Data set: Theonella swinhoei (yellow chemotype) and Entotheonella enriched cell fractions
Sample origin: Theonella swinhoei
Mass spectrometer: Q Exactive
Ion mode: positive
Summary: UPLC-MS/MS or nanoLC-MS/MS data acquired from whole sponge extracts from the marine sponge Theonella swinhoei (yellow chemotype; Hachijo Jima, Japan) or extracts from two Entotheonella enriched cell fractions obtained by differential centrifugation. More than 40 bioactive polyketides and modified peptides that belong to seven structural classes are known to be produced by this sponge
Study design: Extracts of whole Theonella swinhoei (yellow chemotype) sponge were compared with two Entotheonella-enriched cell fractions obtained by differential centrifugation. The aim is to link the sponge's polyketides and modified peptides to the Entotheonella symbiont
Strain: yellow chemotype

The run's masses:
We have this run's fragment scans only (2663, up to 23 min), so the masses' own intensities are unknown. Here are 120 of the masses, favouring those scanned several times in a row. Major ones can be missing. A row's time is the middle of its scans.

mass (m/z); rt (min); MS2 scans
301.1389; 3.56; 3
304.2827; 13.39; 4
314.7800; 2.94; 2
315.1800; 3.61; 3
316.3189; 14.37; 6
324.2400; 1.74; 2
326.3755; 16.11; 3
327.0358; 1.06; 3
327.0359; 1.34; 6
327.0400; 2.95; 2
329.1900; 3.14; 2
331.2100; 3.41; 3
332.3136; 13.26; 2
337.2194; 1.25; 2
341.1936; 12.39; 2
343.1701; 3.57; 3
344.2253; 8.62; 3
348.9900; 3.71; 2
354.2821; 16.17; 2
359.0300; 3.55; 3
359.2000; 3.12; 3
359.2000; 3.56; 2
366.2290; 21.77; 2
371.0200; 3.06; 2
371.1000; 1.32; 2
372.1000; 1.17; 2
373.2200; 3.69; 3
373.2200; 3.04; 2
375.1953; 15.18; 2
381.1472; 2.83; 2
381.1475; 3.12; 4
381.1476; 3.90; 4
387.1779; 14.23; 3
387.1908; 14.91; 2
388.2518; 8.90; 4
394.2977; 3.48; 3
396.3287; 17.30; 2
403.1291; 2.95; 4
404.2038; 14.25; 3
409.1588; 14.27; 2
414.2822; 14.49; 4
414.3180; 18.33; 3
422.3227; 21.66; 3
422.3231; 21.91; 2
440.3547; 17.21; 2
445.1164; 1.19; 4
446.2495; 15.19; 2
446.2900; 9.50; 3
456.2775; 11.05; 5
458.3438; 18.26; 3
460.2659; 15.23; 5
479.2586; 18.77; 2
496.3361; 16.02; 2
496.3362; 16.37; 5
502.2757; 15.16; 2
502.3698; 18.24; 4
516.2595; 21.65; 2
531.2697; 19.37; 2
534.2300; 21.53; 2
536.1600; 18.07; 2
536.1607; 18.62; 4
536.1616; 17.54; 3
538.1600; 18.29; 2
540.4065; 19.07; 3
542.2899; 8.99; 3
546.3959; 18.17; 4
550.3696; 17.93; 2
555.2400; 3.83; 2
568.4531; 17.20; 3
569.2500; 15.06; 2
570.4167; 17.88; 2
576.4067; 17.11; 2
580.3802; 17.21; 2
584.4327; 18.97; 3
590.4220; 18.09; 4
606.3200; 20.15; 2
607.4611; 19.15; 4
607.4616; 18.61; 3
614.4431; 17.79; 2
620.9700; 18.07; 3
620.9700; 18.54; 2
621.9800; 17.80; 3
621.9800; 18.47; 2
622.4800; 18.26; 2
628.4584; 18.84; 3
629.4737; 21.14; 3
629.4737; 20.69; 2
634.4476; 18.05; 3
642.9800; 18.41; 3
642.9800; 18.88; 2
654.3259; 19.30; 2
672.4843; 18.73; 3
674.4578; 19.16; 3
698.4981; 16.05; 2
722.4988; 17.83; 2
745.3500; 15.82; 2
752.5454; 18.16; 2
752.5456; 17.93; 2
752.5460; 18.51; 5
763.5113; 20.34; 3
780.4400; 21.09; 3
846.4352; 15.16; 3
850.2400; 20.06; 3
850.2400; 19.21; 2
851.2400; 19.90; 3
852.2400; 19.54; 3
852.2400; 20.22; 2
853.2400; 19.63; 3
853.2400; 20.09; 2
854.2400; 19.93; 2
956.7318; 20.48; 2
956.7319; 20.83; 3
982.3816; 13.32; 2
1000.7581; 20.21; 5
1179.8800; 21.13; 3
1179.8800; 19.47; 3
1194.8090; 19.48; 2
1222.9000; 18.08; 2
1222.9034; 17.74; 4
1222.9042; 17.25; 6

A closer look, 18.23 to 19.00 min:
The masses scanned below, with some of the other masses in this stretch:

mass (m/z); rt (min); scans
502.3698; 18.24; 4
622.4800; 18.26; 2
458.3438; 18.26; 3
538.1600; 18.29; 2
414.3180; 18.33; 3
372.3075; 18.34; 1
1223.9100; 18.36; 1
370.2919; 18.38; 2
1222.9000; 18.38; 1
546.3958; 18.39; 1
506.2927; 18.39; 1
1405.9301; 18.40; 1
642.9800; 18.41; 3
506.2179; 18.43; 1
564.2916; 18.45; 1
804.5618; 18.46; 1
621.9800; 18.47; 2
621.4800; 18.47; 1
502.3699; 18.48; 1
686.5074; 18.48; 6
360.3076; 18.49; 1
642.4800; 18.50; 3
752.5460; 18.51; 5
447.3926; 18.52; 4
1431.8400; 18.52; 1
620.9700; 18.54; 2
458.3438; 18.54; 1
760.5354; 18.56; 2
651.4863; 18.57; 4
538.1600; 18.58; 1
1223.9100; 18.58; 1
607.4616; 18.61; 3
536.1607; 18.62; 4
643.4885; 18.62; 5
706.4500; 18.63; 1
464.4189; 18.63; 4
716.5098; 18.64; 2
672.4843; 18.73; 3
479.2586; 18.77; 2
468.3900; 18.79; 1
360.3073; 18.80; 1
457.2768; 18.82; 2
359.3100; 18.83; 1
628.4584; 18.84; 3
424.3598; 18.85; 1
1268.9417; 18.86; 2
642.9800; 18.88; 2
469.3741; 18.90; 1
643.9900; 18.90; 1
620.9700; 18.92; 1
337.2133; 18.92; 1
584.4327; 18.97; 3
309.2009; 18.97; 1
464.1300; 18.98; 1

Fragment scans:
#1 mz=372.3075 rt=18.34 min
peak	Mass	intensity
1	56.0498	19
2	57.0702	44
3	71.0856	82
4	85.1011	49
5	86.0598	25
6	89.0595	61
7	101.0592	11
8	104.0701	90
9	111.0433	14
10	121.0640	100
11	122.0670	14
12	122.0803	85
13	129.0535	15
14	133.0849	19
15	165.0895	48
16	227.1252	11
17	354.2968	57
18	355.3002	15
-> The ion is C21H42NO4+.
Peak formulas, by exact mass: 354.2968 C21H40NO3+ loss of H2O | 165.0895 C10H13O2+ | 129.0535 C6H9O3+ | 122.0803 C4H12NO3+ | 121.0640 C8H9O+ | 111.0433 C6H7O2+ | 104.0701 C4H10NO2+ | 101.0592 C5H9O2+ | 86.0598 C4H8NO+ | 85.1011 C6H13+ | 71.0856 C5H11+ | 57.0702 C4H9+ | 56.0498 C3H6N+

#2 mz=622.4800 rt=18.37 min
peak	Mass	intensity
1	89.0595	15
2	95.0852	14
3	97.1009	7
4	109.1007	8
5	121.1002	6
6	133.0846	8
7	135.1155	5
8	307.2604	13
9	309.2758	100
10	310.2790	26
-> Low-mass fragments fit 121.1002 C9H13+, 109.1007 C8H13+, 97.1009 C7H13+, 95.0852 C7H11+, 89.0595 C4H9O2+. Tentative formulas, best first: C40H64NO4+ 0.28. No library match.

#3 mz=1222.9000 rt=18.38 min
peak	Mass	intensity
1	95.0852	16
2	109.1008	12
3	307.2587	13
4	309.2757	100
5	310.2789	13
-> C66H128NO18+; most likely C33H62O9 as [2M+NH4]+. No structure assigned. This ion alone may not settle the call.
Peak formulas, by exact mass: 309.2757 C20H37O2+ | 109.1008 C8H13+ | 95.0852 C7H11+

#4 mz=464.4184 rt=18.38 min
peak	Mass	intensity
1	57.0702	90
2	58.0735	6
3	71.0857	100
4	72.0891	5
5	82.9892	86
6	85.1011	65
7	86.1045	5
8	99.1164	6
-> Ion formula probably C26H59NO3P+. This ion alone may not settle the call.
Peak formulas, by exact mass: 99.1164 C7H15+ | 85.1011 C6H13+ | 82.9892 H4O3P+ | 71.0857 C5H11+ | 57.0702 C4H9+

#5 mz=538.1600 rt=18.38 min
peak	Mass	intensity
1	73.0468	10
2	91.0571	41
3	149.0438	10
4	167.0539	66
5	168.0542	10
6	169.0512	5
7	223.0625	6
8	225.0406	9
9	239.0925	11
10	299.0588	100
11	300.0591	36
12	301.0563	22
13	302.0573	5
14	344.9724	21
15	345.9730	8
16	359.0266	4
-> Likely siloxane background ion.

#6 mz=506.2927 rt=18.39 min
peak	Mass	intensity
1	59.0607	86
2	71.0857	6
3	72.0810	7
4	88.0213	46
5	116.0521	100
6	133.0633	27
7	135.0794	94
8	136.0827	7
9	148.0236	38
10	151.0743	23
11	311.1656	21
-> Low-mass fragments fit 135.0794 C9H11O+, 72.0810 C4H10N+, 71.0857 C5H11+, 59.0607 C2H7N2+. No formula scored well. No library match.

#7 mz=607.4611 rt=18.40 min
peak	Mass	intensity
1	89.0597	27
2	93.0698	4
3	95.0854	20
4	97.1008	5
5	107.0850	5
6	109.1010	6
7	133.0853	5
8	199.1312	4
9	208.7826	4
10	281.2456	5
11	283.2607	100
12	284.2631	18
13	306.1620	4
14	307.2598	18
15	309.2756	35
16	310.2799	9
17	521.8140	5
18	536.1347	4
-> Low-mass fragments fit 133.0853 C6H13O3+, 109.1010 C8H13+, 95.0854 C7H11+, 89.0597 C4H9O2+. No formula scored well. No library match.

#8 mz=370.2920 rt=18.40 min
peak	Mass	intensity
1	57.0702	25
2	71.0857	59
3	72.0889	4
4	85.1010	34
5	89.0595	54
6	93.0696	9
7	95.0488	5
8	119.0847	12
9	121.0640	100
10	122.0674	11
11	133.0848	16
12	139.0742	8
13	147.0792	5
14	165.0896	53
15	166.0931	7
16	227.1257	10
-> C21H40NO4+; most likely C21H36O4 as [M+NH4]+. No structure assigned.
Peak formulas, by exact mass: 227.1257 C12H19O4+ | 165.0896 C10H13O2+ | 147.0792 C10H11O+ | 139.0742 C8H11O2+ | 121.0640 C8H9O+ | 119.0847 C9H11+ | 95.0488 C6H7O+ | 93.0696 C7H9+ | 85.1010 C6H13+ | 71.0857 C5H11+ | 57.0702 C4H9+

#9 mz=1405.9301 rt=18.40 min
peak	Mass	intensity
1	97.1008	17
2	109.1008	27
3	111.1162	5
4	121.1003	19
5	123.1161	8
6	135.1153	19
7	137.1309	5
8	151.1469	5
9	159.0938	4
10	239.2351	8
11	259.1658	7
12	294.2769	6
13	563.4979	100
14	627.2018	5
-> Low-mass fragments fit 151.1469 C11H19+, 123.1161 C9H15+, 121.1003 C9H13+, 111.1162 C8H15+, 109.1008 C8H13+, 97.1008 C7H13+. No formula scored well. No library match.

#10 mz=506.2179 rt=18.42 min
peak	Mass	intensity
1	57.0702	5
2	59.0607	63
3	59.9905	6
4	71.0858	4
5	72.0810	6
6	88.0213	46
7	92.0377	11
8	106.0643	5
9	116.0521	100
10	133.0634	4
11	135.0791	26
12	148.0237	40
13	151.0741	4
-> Low-mass fragments fit 72.0810 C4H10N+, 59.0607 C2H7N2+, 57.0702 C4H9+. No formula scored well. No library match.

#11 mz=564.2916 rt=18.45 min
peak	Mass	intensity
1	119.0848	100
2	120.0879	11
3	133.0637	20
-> Ion formula probably C33H42NO7+.
Peak formulas, by exact mass: 133.0637 C9H9O+ | 119.0848 C9H11+

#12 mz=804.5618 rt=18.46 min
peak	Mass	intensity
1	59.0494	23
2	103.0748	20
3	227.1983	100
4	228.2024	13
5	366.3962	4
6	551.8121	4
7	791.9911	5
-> Low-mass fragments fit 103.0748 C5H11O2+, 59.0494 C3H7O+. No formula scored well. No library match.

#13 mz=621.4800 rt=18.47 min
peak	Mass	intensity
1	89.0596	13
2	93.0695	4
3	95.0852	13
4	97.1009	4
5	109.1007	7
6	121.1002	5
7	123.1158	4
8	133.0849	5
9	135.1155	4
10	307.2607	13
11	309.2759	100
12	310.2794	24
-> Low-mass fragments fit 133.0849 C6H13O3+, 109.1007 C8H13+, 95.0852 C7H11+, 89.0596 C4H9O2+. Tentative formulas, best first: C34H70O7P+ 0.49; C36H65N2O6+ 0.14. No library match.

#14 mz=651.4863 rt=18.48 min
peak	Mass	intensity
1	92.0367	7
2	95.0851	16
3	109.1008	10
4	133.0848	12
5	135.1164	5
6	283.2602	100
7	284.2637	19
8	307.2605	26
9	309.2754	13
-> Low-mass fragments fit 135.1164 C10H15+, 109.1008 C8H13+, 95.0851 C7H11+. No formula scored well. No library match.

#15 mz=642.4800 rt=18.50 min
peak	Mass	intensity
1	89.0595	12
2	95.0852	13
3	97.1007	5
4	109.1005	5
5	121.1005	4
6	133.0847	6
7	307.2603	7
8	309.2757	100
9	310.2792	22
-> Low-mass fragments fit 97.1007 C7H13+, 95.0852 C7H11+, 89.0595 C4H9O2+. Tentative formulas, best first: C36H69NO6P+ 0.39. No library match.

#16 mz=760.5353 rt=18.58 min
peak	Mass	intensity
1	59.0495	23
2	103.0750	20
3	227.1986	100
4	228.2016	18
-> [M+NH4]+ of C37H74O14; a weak lead is CCCCCCCCCCCC(=O)OCCOCCOCCOCCOCCOCCOCCOCCOCCOCCOCCOCCOC or something close to it. Class: Fatty Acyls.
Peak formulas, by exact mass: 227.1986 C14H27O2+ | 103.0750 C5H11O2+ | 59.0495 C3H7O+
Possible structures for C37H74O14 [M+NH4]+ (probability): CCCCCCCCCCCC(=O)OCCOCCOCCOCCOCCOCCOCCOCCOCCOCCOCCOCCOC 0.40 | not listed 0.60

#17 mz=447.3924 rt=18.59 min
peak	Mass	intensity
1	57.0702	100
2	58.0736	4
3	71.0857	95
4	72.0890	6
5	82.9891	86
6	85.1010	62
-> C26H56O3P+; most likely C26H55O3P as [M+H]+. No structure assigned.
Peak formulas, by exact mass: 85.1010 C6H13+ | 82.9891 H4O3P+ | 71.0857 C5H11+ | 57.0702 C4H9+

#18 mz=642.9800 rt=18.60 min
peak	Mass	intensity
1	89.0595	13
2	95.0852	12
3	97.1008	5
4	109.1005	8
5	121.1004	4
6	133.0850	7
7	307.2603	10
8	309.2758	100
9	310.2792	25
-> Low-mass fragments fit 133.0850 C6H13O3+, 109.1005 C8H13+, 95.0852 C7H11+, 89.0595 C4H9O2+. No formula scored well. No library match.

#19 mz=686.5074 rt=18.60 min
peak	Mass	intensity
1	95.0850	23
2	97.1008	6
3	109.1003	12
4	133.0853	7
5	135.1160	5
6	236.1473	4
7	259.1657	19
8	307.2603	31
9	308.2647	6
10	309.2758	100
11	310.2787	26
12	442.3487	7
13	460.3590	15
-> Tentatively the lipid PE 33:1 (C38H74NO8P, [M+H-H2O]+). This ion alone may not settle the call.
Peak formulas, by exact mass: 309.2758 C20H37O2+ | 307.2603 C20H35O2+ | 135.1160 C10H15+ | 109.1003 C8H13+ | 97.1008 C7H13+ | 95.0850 C7H11+

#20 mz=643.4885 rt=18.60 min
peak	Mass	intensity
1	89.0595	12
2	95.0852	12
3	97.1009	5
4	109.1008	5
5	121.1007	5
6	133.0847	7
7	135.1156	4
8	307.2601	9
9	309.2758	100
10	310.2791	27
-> Tentative formulas, best first: C40H67O6+ 0.70. Top candidate: [M+H]+ of C40H66O6. Under C40H67O6+: fragments: 309.2758 C20H37O2+, 307.2601 C20H35O2+, 135.1156 C10H15+, 121.1007 C9H13+, 109.1008 C8H13+, 97.1009 C7H13+, 95.0852 C7H11+. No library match.

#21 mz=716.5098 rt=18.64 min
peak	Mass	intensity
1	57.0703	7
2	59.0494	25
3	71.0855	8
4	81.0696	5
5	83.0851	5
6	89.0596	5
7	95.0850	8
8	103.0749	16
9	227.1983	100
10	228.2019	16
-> [M+NH4]+ of C35H70O13; a weak lead is CCCCCCCCCCCC(=O)OCCOCCOCCOCCOCCOCCOCCOCCOCCOCCOCCOC or something close to it.
Peak formulas, by exact mass: 227.1983 C14H27O2+ | 103.0749 C5H11O2+ | 95.0850 C7H11+ | 89.0596 C4H9O2+ | 83.0851 C6H11+ | 81.0696 C6H9+ | 71.0855 C5H11+ | 59.0494 C3H7O+ | 57.0703 C4H9+
Possible structures for C35H70O13 [M+NH4]+ (probability): CCCCCCCCCCCC(=O)OCCOCCOCCOCCOCCOCCOCCOCCOCCOCCOCCOC 0.37 | not listed 0.63

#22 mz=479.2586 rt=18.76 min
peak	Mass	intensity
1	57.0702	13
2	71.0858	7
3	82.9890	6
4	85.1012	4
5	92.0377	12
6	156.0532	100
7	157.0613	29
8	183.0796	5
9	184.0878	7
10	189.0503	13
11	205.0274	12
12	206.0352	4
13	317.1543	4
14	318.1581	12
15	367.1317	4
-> Ion formula probably C25H44NaO3S2+.
Peak formulas, by exact mass: 189.0503 C9H10NaO3+ | 157.0613 C9H10NaO+ | 85.1012 C6H13+ | 71.0858 C5H11+ | 57.0702 C4H9+

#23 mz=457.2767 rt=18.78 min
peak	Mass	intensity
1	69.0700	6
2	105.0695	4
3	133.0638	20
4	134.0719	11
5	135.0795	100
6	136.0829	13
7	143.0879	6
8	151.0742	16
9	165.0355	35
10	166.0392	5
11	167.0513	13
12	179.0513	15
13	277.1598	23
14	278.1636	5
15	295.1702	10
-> C25H45O3S2+; most likely C25H44O3S2 as [M+H]+. No structure assigned.
Peak formulas, by exact mass: 295.1702 C17H27O2S+ | 277.1598 C17H25OS+ | 179.0513 C10H11OS+ | 167.0513 C9H11OS+ | 165.0355 C9H9OS+ | 151.0742 C9H11O2+ | 143.0879 C8H15S+ | 135.0795 C9H11O+ | 134.0719 C9H10O+• | 133.0638 C9H9O+ | 105.0695 C8H9+ | 69.0700 C5H9+

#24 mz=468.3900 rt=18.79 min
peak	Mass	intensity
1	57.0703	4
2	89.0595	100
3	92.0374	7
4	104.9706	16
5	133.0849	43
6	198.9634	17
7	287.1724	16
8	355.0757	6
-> Low-mass fragments fit 133.0849 C6H13O3+, 89.0595 C4H9O2+. No formula scored well. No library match.

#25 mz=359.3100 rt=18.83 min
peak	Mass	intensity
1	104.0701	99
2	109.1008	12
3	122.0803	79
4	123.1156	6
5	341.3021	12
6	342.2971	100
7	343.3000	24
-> Low-mass fragments fit 123.1156 C9H15+, 122.0803 C4H12NO3+, 109.1008 C8H13+, 104.0701 C4H10NO2+. No formula scored well. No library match.

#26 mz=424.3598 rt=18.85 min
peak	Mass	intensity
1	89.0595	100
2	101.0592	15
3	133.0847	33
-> Ion formula probably C22H50NO6+. The call may need more than this one scan.
Peak formulas, by exact mass: 101.0592 C5H9O2+
Possible structures for C22H46O6 [M+NH4]+ (probability): Laureth-5, CCCCCCCCCCCCOCCOCCOCCOCCOCCO 0.41 | not listed 0.59

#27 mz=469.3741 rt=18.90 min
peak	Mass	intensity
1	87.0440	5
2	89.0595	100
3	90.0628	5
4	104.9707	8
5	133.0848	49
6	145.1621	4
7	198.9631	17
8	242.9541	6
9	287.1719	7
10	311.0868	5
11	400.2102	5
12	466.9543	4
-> The ion is C26H55NaO3P+. This ion alone may not settle the call.

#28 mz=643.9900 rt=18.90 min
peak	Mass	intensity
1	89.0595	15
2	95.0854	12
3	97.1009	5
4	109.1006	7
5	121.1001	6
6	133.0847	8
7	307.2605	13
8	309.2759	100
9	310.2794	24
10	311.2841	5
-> Low-mass fragments fit 121.1001 C9H13+, 109.1006 C8H13+, 97.1009 C7H13+, 95.0854 C7H11+, 89.0595 C4H9O2+. No formula scored well. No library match.

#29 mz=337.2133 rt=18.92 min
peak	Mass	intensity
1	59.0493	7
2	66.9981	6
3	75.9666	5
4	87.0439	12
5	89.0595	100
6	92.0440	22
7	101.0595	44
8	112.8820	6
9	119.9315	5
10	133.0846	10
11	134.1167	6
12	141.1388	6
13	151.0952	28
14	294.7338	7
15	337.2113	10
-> Tentative formulas, best first: C23H29O2+ 0.76. Under C23H29O2+: assigned ions: 101.0595 C5H9O2+, 87.0439 C4H7O2+, 59.0493 C3H7O+. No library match.

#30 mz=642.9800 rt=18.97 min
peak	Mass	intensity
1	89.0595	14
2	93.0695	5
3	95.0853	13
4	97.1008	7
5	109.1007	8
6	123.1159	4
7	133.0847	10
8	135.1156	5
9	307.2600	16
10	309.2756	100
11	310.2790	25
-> Low-mass fragments fit 135.1156 C10H15+, 109.1007 C8H13+, 97.1008 C7H13+, 95.0853 C7H11+, 93.0695 C7H9+, 89.0595 C4H9O2+. No formula scored well. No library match.

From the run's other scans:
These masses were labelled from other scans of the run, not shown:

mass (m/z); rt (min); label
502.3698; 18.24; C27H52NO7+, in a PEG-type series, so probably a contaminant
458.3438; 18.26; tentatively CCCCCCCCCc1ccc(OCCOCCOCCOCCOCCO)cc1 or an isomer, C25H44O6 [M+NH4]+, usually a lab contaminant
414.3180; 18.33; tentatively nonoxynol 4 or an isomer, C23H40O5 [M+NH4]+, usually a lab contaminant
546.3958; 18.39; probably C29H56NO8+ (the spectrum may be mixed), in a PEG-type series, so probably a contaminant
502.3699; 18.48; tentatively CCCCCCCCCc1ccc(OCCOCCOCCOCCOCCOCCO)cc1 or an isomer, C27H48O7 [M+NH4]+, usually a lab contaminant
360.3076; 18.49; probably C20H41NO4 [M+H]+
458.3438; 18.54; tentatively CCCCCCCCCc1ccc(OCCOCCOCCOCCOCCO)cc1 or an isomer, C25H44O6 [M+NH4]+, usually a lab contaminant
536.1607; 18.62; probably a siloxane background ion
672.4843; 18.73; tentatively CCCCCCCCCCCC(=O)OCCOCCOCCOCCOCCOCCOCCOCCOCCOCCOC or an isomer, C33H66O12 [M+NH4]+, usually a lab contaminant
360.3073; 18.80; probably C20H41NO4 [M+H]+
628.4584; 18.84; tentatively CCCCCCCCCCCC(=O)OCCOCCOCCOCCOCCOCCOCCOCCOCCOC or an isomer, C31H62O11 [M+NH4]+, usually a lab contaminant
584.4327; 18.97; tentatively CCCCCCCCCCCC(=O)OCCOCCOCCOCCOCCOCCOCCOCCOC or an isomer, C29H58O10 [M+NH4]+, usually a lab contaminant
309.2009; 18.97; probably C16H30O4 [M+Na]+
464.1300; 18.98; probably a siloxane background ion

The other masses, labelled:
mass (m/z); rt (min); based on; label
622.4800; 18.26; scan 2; unlabelled
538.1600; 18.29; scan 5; probably a siloxane background ion
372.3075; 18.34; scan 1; C21H42NO4+
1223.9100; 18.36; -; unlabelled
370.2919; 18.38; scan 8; probably C21H36O4 [M+NH4]+, in a PEG-type series, so probably a contaminant
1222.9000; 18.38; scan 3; probably C33H62O9 [2M+NH4]+
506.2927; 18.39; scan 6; unlabelled
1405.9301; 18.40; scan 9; unlabelled
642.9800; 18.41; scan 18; unlabelled
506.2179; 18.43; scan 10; unlabelled
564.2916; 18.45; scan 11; tentatively C33H42NO7+
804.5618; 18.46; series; likely a PEG-type polymer or detergent, one of a series 44.026 Da apart in neutral mass
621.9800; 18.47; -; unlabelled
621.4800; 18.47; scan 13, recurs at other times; unlabelled (perhaps background, or a peak's tail)
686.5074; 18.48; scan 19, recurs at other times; tentatively PE 33:1, C38H74NO8P [M+H-H2O]+ (perhaps background, or a peak's tail)
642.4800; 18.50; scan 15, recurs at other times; unlabelled (perhaps background, or a peak's tail)
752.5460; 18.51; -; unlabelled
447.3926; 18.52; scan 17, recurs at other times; probably C26H55O3P [M+H]+ (perhaps background, or a peak's tail)
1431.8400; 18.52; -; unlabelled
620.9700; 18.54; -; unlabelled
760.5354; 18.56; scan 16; tentatively CCCCCCCCCCCC(=O)OCCOCCOCCOCCOCCOCCOCCOCCOCCOCCOCCOCCOC or an isomer, C37H74O14 [M+NH4]+, usually a lab contaminant
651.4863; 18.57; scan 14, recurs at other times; unlabelled (perhaps background, or a peak's tail)
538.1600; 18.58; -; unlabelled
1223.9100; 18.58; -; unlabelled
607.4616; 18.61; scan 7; unlabelled
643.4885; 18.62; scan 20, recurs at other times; unlabelled (perhaps background, or a peak's tail)
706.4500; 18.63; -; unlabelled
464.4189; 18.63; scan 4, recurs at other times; tentatively C26H59NO3P+ (perhaps background, or a peak's tail)
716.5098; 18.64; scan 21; tentatively CCCCCCCCCCCC(=O)OCCOCCOCCOCCOCCOCCOCCOCCOCCOCCOCCOC or an isomer, C35H70O13 [M+NH4]+, usually a lab contaminant
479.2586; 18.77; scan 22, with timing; probably [M+Na]+ of the molecule that gives 457.2768 (C25H44O3S2)
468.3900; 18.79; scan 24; unlabelled
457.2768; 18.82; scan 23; probably C25H44O3S2 [M+H]+
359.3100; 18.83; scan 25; unlabelled
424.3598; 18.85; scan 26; tentatively C22H50NO6+
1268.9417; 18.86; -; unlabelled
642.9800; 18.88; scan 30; unlabelled
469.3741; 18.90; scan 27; probably C26H55NaO3P+
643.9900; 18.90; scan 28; unlabelled
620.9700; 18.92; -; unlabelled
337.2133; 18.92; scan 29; unlabelled

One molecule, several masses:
- At 18.82 min, 2 masses probably come from one molecule, C25H44O3S2: 457.2768 [M+H]+ and 479.2586 [M+Na]+.